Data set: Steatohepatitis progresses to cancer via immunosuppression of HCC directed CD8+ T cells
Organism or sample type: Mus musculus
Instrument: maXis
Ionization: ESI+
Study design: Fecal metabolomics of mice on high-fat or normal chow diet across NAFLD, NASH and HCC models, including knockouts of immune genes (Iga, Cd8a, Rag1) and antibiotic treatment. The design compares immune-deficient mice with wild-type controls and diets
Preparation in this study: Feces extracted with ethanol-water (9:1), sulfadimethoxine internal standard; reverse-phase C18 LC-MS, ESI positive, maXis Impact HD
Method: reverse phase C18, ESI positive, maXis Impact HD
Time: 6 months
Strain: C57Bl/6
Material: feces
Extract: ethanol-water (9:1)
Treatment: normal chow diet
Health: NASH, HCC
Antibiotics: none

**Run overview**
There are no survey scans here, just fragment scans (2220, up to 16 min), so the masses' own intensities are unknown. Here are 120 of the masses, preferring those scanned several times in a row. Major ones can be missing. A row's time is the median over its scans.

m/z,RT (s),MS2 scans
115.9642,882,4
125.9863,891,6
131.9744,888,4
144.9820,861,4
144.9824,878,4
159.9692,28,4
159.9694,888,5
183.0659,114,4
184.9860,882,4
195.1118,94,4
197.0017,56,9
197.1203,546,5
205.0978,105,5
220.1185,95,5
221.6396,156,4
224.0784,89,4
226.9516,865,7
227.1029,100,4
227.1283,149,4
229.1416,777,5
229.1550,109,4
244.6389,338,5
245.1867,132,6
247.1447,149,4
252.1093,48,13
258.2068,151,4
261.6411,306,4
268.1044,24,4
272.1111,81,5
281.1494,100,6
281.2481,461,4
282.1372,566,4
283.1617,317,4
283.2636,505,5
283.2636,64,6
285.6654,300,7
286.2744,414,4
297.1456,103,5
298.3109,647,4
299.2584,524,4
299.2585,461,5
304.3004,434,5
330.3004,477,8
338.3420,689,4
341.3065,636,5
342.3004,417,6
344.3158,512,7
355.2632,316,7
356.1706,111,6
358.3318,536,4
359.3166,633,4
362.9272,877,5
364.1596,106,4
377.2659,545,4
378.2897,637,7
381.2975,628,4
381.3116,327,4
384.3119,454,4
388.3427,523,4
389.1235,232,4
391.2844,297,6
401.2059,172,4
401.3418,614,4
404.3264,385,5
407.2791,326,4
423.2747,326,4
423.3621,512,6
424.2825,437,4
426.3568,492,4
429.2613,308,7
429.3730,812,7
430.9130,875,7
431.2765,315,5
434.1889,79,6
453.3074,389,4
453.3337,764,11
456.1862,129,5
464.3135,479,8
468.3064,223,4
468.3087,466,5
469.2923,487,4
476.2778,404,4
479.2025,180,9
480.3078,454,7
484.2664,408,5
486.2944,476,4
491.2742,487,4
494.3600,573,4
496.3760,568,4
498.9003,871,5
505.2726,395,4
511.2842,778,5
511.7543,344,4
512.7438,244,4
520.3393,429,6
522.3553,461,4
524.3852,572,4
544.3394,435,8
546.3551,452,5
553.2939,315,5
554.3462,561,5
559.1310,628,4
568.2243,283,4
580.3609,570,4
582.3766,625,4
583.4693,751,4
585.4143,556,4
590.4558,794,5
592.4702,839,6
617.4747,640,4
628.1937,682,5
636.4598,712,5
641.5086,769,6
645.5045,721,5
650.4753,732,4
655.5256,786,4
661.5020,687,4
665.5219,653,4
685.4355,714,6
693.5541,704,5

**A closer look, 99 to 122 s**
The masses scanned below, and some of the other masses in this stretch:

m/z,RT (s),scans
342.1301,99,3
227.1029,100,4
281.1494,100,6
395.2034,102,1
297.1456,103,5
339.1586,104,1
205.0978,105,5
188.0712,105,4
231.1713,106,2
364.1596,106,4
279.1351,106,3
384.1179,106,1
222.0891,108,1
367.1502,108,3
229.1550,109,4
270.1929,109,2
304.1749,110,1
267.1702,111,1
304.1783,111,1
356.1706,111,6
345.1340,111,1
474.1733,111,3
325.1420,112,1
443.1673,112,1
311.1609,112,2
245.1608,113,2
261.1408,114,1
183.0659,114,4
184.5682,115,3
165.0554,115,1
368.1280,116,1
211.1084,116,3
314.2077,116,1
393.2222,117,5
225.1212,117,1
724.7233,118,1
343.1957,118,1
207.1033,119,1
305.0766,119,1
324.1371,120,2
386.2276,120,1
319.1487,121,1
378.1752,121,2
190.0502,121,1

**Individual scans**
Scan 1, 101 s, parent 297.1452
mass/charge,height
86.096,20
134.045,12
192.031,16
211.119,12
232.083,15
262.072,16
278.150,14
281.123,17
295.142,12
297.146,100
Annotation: Ion formula C14H21N2O5+; adduct and structure open. This scan alone may not settle the call.

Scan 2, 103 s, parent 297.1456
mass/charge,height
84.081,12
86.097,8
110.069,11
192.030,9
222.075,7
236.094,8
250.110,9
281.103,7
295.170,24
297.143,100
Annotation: Ion formula C14H21N2O5+; adduct and structure open. This scan alone may not settle the call.

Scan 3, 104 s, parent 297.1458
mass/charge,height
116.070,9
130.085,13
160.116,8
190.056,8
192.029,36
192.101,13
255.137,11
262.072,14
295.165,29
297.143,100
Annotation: Ion formula C14H21N2O5+; adduct and structure open. This scan alone may not settle the call.

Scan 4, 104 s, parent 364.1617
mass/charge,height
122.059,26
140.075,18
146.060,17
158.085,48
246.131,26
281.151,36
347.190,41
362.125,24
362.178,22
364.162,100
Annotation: No annotation.

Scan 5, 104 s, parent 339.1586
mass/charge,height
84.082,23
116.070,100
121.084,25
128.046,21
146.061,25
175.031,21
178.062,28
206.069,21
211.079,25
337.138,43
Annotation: Small ions: 116.070 C5H10NO2+, 84.082 C5H10N+. Often a marker: 84.082 (lysine or pipecolate immonium); isomers are possible.

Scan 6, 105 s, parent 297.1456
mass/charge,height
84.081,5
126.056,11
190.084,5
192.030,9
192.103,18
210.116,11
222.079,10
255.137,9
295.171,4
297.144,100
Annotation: Ion formula C14H21N2O5+; adduct and structure open. This scan alone may not settle the call.

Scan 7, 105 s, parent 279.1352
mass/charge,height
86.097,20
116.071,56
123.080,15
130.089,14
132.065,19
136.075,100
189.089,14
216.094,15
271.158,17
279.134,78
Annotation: [M+H]+ of C14H18N2O4; a weak lead is tyrosyl-proline, NC(Cc1ccc(O)cc1)C(=O)N1CCCC1C(=O)O or something close to it.
Structure candidates for C14H18N2O4 [M+H]+, most likely first:
tyrosyl-proline, NC(Cc1ccc(O)cc1)C(=O)N1CCCC1C(=O)O: 0.22
something else: 0.78
Peaks:
86.097: C5H12N+ (loss of C9H7NO4)
116.071: C5H10NO2+ (loss of C9H9NO2)
123.080: C8H11O+ (loss of C6H8N2O3)
132.065: C5H10NO3+ (loss of C9H9NO)
136.075: C8H10NO+ (loss of C6H9NO3)
189.089: C7H13N2O4+ (loss of C7H6)
279.134: precursor

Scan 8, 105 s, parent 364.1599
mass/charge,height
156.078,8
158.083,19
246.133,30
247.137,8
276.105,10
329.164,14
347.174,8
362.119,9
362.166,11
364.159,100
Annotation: Unknown.

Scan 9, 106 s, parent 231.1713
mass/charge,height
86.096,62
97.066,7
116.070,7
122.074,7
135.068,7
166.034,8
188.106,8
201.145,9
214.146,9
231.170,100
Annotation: [M+H]+ of C11H22N2O3; probably ValylIsoleucine, CCC(C)C(NC(=O)C(N)C(C)C)C(=O)O or a near isomer. Class: Carboxylic acids and derivatives. This scan alone may not settle the call.
Peaks:
86.096: C5H12N+ (loss of C6H11NO3)
97.066: C6H9O+ (loss of C5H14N2O2)
116.070: C5H10NO2+ (loss of C6H13NO)
214.146: C11H20NO3+ (loss of NH3)
231.170: precursor

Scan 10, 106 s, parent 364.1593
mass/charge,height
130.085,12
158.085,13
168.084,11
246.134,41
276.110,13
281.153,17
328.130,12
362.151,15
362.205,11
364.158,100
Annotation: No confident match or formula.

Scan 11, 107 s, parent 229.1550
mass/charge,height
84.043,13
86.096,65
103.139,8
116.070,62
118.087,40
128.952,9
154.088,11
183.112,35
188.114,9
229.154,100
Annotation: Likely formula C11H20N2O3 ([M+H]+, ion C11H21N2O3+). This scan alone may not settle the call.
Peaks:
84.043: C4H6NO+ (loss of C7H15NO2)
86.096: C5H12N+ (loss of C6H9NO3)
116.070: C5H10NO2+ (loss of C6H11NO)
118.087: C5H12NO2+ (loss of C6H9NO)
183.112: C9H15N2O2+ (loss of C2H6O)
229.154: precursor

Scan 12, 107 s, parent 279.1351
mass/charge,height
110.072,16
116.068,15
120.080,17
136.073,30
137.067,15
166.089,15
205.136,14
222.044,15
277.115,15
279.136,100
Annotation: Ion formula C14H19N2O4+; adduct and structure open. This scan alone may not settle the call.

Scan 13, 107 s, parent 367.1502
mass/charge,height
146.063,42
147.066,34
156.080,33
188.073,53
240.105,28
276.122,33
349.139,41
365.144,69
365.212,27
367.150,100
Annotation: Likely formula C17H22N2O7 ([M+H]+, ion C17H23N2O7+). This scan alone may not settle the call.
Structure candidates for C17H22N2O7 [M+H]+, most likely first:
N-(1-Deoxy-1-fructosyl)tryptophan, O=C(O)C(Cc1c[nH]c2ccccc12)NCC1(O)OC(CO)C(O)C1O: 0.14
O=C(O)C(Cc1c[nH]c2ccccc12)NCC(=O)C(O)C(O)C(O)CO: 0.12
O=C(O)C(Cc1c[nH]c2ccccc12)NC1OC(CO)C(O)C(O)C1O: 0.03
something else: 0.71
Peaks:
147.066: C6H11O4+
156.080: C11H10N+
188.073: C11H10NO2+ (loss of C6H13NO5)
240.105: C8H18NO7+ (loss of C9H5N)
276.122: C15H18NO4+ (loss of C2H5NO3)
349.139: C17H21N2O6+ (loss of H2O)
367.150: precursor

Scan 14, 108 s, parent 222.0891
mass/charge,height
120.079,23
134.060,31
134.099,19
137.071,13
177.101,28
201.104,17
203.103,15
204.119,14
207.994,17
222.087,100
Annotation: Tentative formulas, best first: C8H17NO4P+, score 0.38.

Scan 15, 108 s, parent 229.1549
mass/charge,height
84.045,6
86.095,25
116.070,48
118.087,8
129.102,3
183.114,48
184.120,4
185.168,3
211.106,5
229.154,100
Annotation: Ion formula C11H21N2O3+; adduct and structure open. Class: Carboxylic acids and derivatives. May be an in-source fragment.
Peaks:
84.045: C4H6NO+ (loss of C7H15NO2)
86.095: C5H12N+ (loss of C6H9NO3)
116.070: C5H10NO2+ (loss of C6H11NO)
118.087: C5H12NO2+ (loss of C6H9NO)
129.102: C6H13N2O+ (loss of C5H8O2)
183.114: C9H15N2O2+ (loss of C2H6O)
229.154: precursor

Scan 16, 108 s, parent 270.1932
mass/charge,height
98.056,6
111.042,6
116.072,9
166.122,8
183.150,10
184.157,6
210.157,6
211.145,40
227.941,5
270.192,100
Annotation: [M+H]+ of C12H23N5O2; a weak lead is cyclo(L-Leu-Arg), CC(C)CC1NC(=O)C(CCCNC(=N)N)NC1=O or something close to it. This scan alone may not settle the call.
Structure candidates for C12H23N5O2 [M+H]+, most likely first:
cyclo(L-Leu-Arg), CC(C)CC1NC(=O)C(CCCNC(=N)N)NC1=O: 0.36
CCC(C)C1NC(=O)C(CCCNC(=N)N)NC1=O (in silico): 0.03
something else: 0.61
Peaks:
166.122: C10H16NO+ (loss of C2H8N4O)
183.150: C10H19N2O+ (loss of C2H5N3O)
211.145: C11H19N2O2+ (loss of CH5N3)
270.192: precursor

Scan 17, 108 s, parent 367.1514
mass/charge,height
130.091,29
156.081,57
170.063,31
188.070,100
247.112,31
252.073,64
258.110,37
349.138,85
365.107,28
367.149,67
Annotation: Likely formula C17H22N2O7 ([M+H]+, ion C17H23N2O7+). This scan alone may not settle the call.
Structure candidates for C17H22N2O7 [M+H]+, most likely first:
N-(1-Deoxy-1-fructosyl)tryptophan, O=C(O)C(Cc1c[nH]c2ccccc12)NCC1(O)OC(CO)C(O)C1O: 0.14
O=C(O)C(Cc1c[nH]c2ccccc12)NCC(=O)C(O)C(O)C(O)CO: 0.12
O=C(O)C(Cc1c[nH]c2ccccc12)NC1OC(CO)C(O)C(O)C1O: 0.03
something else: 0.71
Peaks:
156.081: C11H10N+
188.070: C11H10NO2+ (loss of C6H13NO5)
349.138: C17H21N2O6+ (loss of H2O)
367.149: precursor

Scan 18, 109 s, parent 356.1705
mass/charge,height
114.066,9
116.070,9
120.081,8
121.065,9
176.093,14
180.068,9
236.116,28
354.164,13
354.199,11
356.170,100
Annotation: Small ions: 120.081 C8H10N+, 116.070 C5H10NO2+. Often a marker: 120.081 (phenylalanine immonium); isomers are possible.

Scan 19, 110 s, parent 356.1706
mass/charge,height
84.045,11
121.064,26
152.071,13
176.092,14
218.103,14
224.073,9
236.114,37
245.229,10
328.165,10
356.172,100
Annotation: Small ions: 84.045 C4H6NO+. Often a marker: 84.045 (glutamate or glutamine fragment); isomers are possible. Tentative formulas, best first: C17H26NO7+, score 0.40.

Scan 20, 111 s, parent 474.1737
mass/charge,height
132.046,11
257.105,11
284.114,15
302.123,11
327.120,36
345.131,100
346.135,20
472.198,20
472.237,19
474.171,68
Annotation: [M+H]+ of C20H23N7O7; best candidate, uncertain: Folinic acid, Nc1nc(=O)c2c([nH]1)NCC(CNc1ccc(C(=O)NC(CCC(=O)O)C(=O)O)cc1)N2C=O. This scan alone may not settle the call.
Structure candidates for C20H23N7O7 [M+H]+, most likely first:
Folinic acid, Nc1nc(=O)c2c([nH]1)NCC(CNc1ccc(C(=O)NC(CCC(=O)O)C(=O)O)cc1)N2C=O: 0.70
CN1C(=O)c2nc(N)nc(=O)n2CC1CNc1ccc(C(=O)NC(CCC(=O)O)C(=O)O)cc1: 0.04
10-Formyltetrahydrofolate, Nc1nc2c(c(=O)[nH]1)NC(CN(C=O)c1ccc(C(=O)NC(CCC(=O)O)C(=O)O)cc1)CN2: 0.03
something else: 0.23
Peaks:
132.046: C8H6NO+
345.131: C15H17N6O4+ (loss of C5H7NO3)
474.171: precursor

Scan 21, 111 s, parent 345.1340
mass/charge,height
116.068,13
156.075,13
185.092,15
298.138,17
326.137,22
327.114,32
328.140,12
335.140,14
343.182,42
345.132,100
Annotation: Not annotated.

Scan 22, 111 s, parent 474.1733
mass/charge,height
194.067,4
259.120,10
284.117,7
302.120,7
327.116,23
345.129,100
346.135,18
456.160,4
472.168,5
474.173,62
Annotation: [M+H]+ of C20H23N7O7, probably Folinic acid, Nc1nc(=O)c2c([nH]1)NCC(CNc1ccc(C(=O)NC(CCC(=O)O)C(=O)O)cc1)N2C=O.
Structure candidates for C20H23N7O7 [M+H]+, most likely first:
Folinic acid, Nc1nc(=O)c2c([nH]1)NCC(CNc1ccc(C(=O)NC(CCC(=O)O)C(=O)O)cc1)N2C=O: 0.71
CN1C(=O)c2nc(N)nc(=O)n2CC1CNc1ccc(C(=O)NC(CCC(=O)O)C(=O)O)cc1: 0.05
10-Formyltetrahydrofolate, Nc1nc2c(c(=O)[nH]1)NC(CN(C=O)c1ccc(C(=O)NC(CCC(=O)O)C(=O)O)cc1)CN2: 0.03
something else: 0.21
Peaks:
302.120: C9H16N7O5+ (loss of C11H8O2)
345.129: C15H17N6O4+ (loss of C5H7NO3)
456.160: C20H22N7O6+ (loss of H2O)
474.173: precursor

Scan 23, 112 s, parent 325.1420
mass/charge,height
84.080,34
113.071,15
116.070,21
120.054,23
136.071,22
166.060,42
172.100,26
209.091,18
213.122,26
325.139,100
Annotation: Ion formula probably C15H21N2O6+. The call may need more than this one scan.
Peaks:
84.080: C5H10N+
113.071: C5H9N2O+
116.070: C5H10NO2+
209.091: C10H13N2O3+ (loss of C5H8O3)
213.122: C10H17N2O3+ (loss of C5H4O3)
325.139: precursor

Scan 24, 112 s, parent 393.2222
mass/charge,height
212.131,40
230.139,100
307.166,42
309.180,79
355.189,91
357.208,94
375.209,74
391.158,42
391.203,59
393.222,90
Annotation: Ion formula probably C17H33N2O8+. This scan alone may not settle the call.
Peaks:
230.139: C11H20NO4+ (loss of C6H13NO4)
307.166: C16H23N2O4+
309.180: C16H25N2O4+
375.209: C17H31N2O7+ (loss of H2O)
393.222: precursor

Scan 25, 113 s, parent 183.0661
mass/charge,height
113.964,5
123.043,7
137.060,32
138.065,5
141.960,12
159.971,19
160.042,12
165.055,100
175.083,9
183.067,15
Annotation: [M+H]+ of C9H10O4; best candidate, uncertain: 3,5-Dihydroxyphenylpropionoic acid, O=C(O)CCc1cc(O)cc(O)c1.
Structure candidates for C9H10O4 [M+H]+, most likely first:
3,5-Dihydroxyphenylpropionoic acid, O=C(O)CCc1cc(O)cc(O)c1: 0.69
something else: 0.31
Peaks:
123.043: C7H7O2+ (loss of C2H4O2)
137.060: C8H9O2+ (loss of CH2O2)
165.055: C9H9O3+ (loss of H2O)
183.067: precursor

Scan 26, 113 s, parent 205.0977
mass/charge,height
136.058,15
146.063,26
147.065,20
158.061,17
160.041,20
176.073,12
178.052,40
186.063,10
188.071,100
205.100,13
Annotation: Ion formula C11H13N2O2+; adduct and structure open.

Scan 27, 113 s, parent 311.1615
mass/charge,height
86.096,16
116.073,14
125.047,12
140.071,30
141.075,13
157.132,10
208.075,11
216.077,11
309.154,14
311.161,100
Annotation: Ion formula probably C15H23N2O5+. This scan alone may not settle the call.

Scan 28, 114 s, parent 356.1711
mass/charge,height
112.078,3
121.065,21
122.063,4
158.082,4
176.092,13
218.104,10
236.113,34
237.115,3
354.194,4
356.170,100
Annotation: Tentative formulas, best first: C17H26NO7+, score 0.39.

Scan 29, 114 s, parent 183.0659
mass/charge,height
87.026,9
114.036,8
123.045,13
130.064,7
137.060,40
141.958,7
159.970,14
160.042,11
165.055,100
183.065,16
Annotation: [M+H]+ of C9H10O4; best candidate, uncertain: 3,5-Dihydroxyphenylpropionoic acid, O=C(O)CCc1cc(O)cc(O)c1.
Structure candidates for C9H10O4 [M+H]+, most likely first:
3,5-Dihydroxyphenylpropionoic acid, O=C(O)CCc1cc(O)cc(O)c1: 0.70
something else: 0.30
Peaks:
123.045: C7H7O2+ (loss of C2H4O2)
137.060: C8H9O2+ (loss of CH2O2)
165.055: C9H9O3+ (loss of H2O)
183.065: precursor

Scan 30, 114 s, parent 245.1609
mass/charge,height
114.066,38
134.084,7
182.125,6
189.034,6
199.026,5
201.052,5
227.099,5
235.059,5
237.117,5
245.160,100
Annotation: Ion formula probably C10H21N4O3+. This scan alone may not settle the call.

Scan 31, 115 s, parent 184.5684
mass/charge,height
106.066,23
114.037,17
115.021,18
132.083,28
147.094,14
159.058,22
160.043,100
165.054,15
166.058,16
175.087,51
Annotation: No confident match or formula.

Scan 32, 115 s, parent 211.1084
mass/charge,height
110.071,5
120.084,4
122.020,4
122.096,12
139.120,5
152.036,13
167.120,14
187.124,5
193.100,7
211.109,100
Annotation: Ion formula C10H15N2O3+; adduct and structure open. This scan alone may not settle the call.

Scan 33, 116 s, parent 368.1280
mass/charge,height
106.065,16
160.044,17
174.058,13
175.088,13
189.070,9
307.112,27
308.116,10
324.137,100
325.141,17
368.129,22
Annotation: Likely formula C16H21N3O5S ([M+H]+, ion C16H22N3O5S+). Class: Carboxylic acids and derivatives.
Structure candidates for C16H21N3O5S [M+H]+, most likely first:
CC1(C)SC(C(NC(=O)C(N)c2ccccc2)C(=O)O)NC1C(=O)O: 0.51
something else: 0.49
Peaks:
106.065: C7H8N+
160.044: C6H10NO2S+
174.058: C7H12NO2S+ (loss of C9H10N2O3)
175.088: C10H11N2O+ (loss of C6H11NO4S)
307.112: C15H19N2O3S+ (loss of CH3NO2)
324.137: C15H22N3O3S+ (loss of CO2)
368.129: precursor

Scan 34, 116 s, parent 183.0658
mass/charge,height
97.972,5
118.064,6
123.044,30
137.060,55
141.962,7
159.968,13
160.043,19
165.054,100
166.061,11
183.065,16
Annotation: [M+H]+ of C9H10O4; best candidate, uncertain: 3,5-Dihydroxyphenylpropionoic acid, O=C(O)CCc1cc(O)cc(O)c1.
Structure candidates for C9H10O4 [M+H]+, most likely first:
3,5-Dihydroxyphenylpropionoic acid, O=C(O)CCc1cc(O)cc(O)c1: 0.70
something else: 0.30
Peaks:
123.044: C7H7O2+ (loss of C2H4O2)
137.060: C8H9O2+ (loss of CH2O2)
165.054: C9H9O3+ (loss of H2O)
183.065: precursor

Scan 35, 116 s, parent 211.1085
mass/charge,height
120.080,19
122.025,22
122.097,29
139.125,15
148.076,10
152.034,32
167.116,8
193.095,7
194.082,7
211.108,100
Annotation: Ion formula probably C10H15N2O3+.
Peaks:
120.080: C8H10N+ (loss of C2H5NO3)
122.025: C6H4NO2+ (loss of C4H11NO)
122.097: C8H12N+ (loss of C2H3NO3)
139.125: C8H15N2+ (loss of C2O3)
148.076: C9H10NO+ (loss of CH5NO2)
152.034: C7H6NO3+ (loss of C3H9N)
167.116: C9H15N2O+ (loss of CO2)
193.095: C10H13N2O2+ (loss of H2O)
194.082: C10H12NO3+ (loss of NH3)
211.108: precursor

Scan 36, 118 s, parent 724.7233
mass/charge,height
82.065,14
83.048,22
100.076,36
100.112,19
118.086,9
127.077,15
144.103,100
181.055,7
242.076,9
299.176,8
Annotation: Small ions: 127.077 C7H11O2+, 118.086 C5H12NO2+, 100.112 C6H14N+. Tentative formulas, best first: C46H94NO4+, score 0.33.

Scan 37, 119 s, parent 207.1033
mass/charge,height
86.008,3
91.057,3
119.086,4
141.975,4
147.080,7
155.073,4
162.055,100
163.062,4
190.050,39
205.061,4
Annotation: Likely calcium adduct ion: CaC6H19N2O3+.

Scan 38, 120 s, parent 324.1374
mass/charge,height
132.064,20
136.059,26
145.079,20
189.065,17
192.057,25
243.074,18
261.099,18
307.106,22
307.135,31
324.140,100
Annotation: Ion formula probably C15H22N3O3S+. This scan alone may not settle the call.
Structure candidates for C15H21N3O3S [M+H]+, most likely first:
CC1(C)SC(CNC(=O)C(N)c2ccccc2)NC1C(=O)O: 0.24
CC1(C)CNC(C(NC(=O)C(N)c2ccccc2)C(=O)O)S1 (in silico): 0.03
something else: 0.73
Peaks:
132.064: C5H10NO3+ (loss of C10H12N2S)
145.079: C6H13N2S+ (loss of C9H9NO3)
189.065: C10H9N2O2+ (loss of C5H13NOS)
324.140: precursor

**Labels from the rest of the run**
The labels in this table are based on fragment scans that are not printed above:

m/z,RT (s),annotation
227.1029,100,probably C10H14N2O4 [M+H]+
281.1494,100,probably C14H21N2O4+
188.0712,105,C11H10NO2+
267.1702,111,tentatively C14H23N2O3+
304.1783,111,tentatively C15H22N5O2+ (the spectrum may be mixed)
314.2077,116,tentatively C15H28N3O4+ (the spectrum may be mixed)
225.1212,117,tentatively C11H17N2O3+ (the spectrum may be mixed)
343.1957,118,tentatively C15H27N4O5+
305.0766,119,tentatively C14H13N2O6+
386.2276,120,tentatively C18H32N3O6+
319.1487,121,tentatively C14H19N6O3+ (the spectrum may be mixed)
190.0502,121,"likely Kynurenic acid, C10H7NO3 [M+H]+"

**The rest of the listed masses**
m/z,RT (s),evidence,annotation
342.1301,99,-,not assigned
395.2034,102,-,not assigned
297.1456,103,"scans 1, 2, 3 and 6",probably C14H21N2O5+
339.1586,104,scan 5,not assigned
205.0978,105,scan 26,probably C11H13N2O2+
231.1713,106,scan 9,"likely ValylIsoleucine or an isomer, C11H22N2O3 [M+H]+"
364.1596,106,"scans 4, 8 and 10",not assigned
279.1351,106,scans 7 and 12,"tentatively tyrosyl-proline or an isomer, C14H18N2O4 [M+H]+"
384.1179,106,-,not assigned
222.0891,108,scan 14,not assigned
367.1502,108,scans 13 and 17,probably C17H22N2O7 [M+H]+
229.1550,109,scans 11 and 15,probably C11H20N2O3 [M+H]+
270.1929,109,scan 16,"tentatively cyclo(L-Leu-Arg) or an isomer, C12H23N5O2 [M+H]+"
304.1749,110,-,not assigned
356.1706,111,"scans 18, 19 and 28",not assigned
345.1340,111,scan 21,not assigned
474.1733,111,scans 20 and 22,"likely Folinic acid, C20H23N7O7 [M+H]+"
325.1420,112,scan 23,tentatively C15H21N2O6+
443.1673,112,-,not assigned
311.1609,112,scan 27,tentatively C15H23N2O5+
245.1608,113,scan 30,tentatively C10H21N4O3+
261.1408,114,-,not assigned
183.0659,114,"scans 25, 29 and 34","tentatively 3,5-Dihydroxyphenylpropionoic acid, C9H10O4 [M+H]+"
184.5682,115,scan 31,not assigned
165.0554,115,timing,"probably [M+H-H2O]+ of the molecule that gives 183.0659 (tentatively 3,5-Dihydroxyphenylpropionoic acid)"
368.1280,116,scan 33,probably C16H21N3O5S [M+H]+
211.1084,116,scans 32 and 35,probably C10H15N2O3+
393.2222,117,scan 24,tentatively C17H33N2O8+
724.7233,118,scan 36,not assigned
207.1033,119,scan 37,probably a calcium adduct ion
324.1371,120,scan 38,tentatively C15H22N3O3S+
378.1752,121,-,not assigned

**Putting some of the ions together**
- At 114 s, 2 masses probably come from one molecule, tentatively 3,5-Dihydroxyphenylpropionoic acid (C9H10O4): 183.0659 [M+H]+ and 165.0554 [M+H-H2O]+.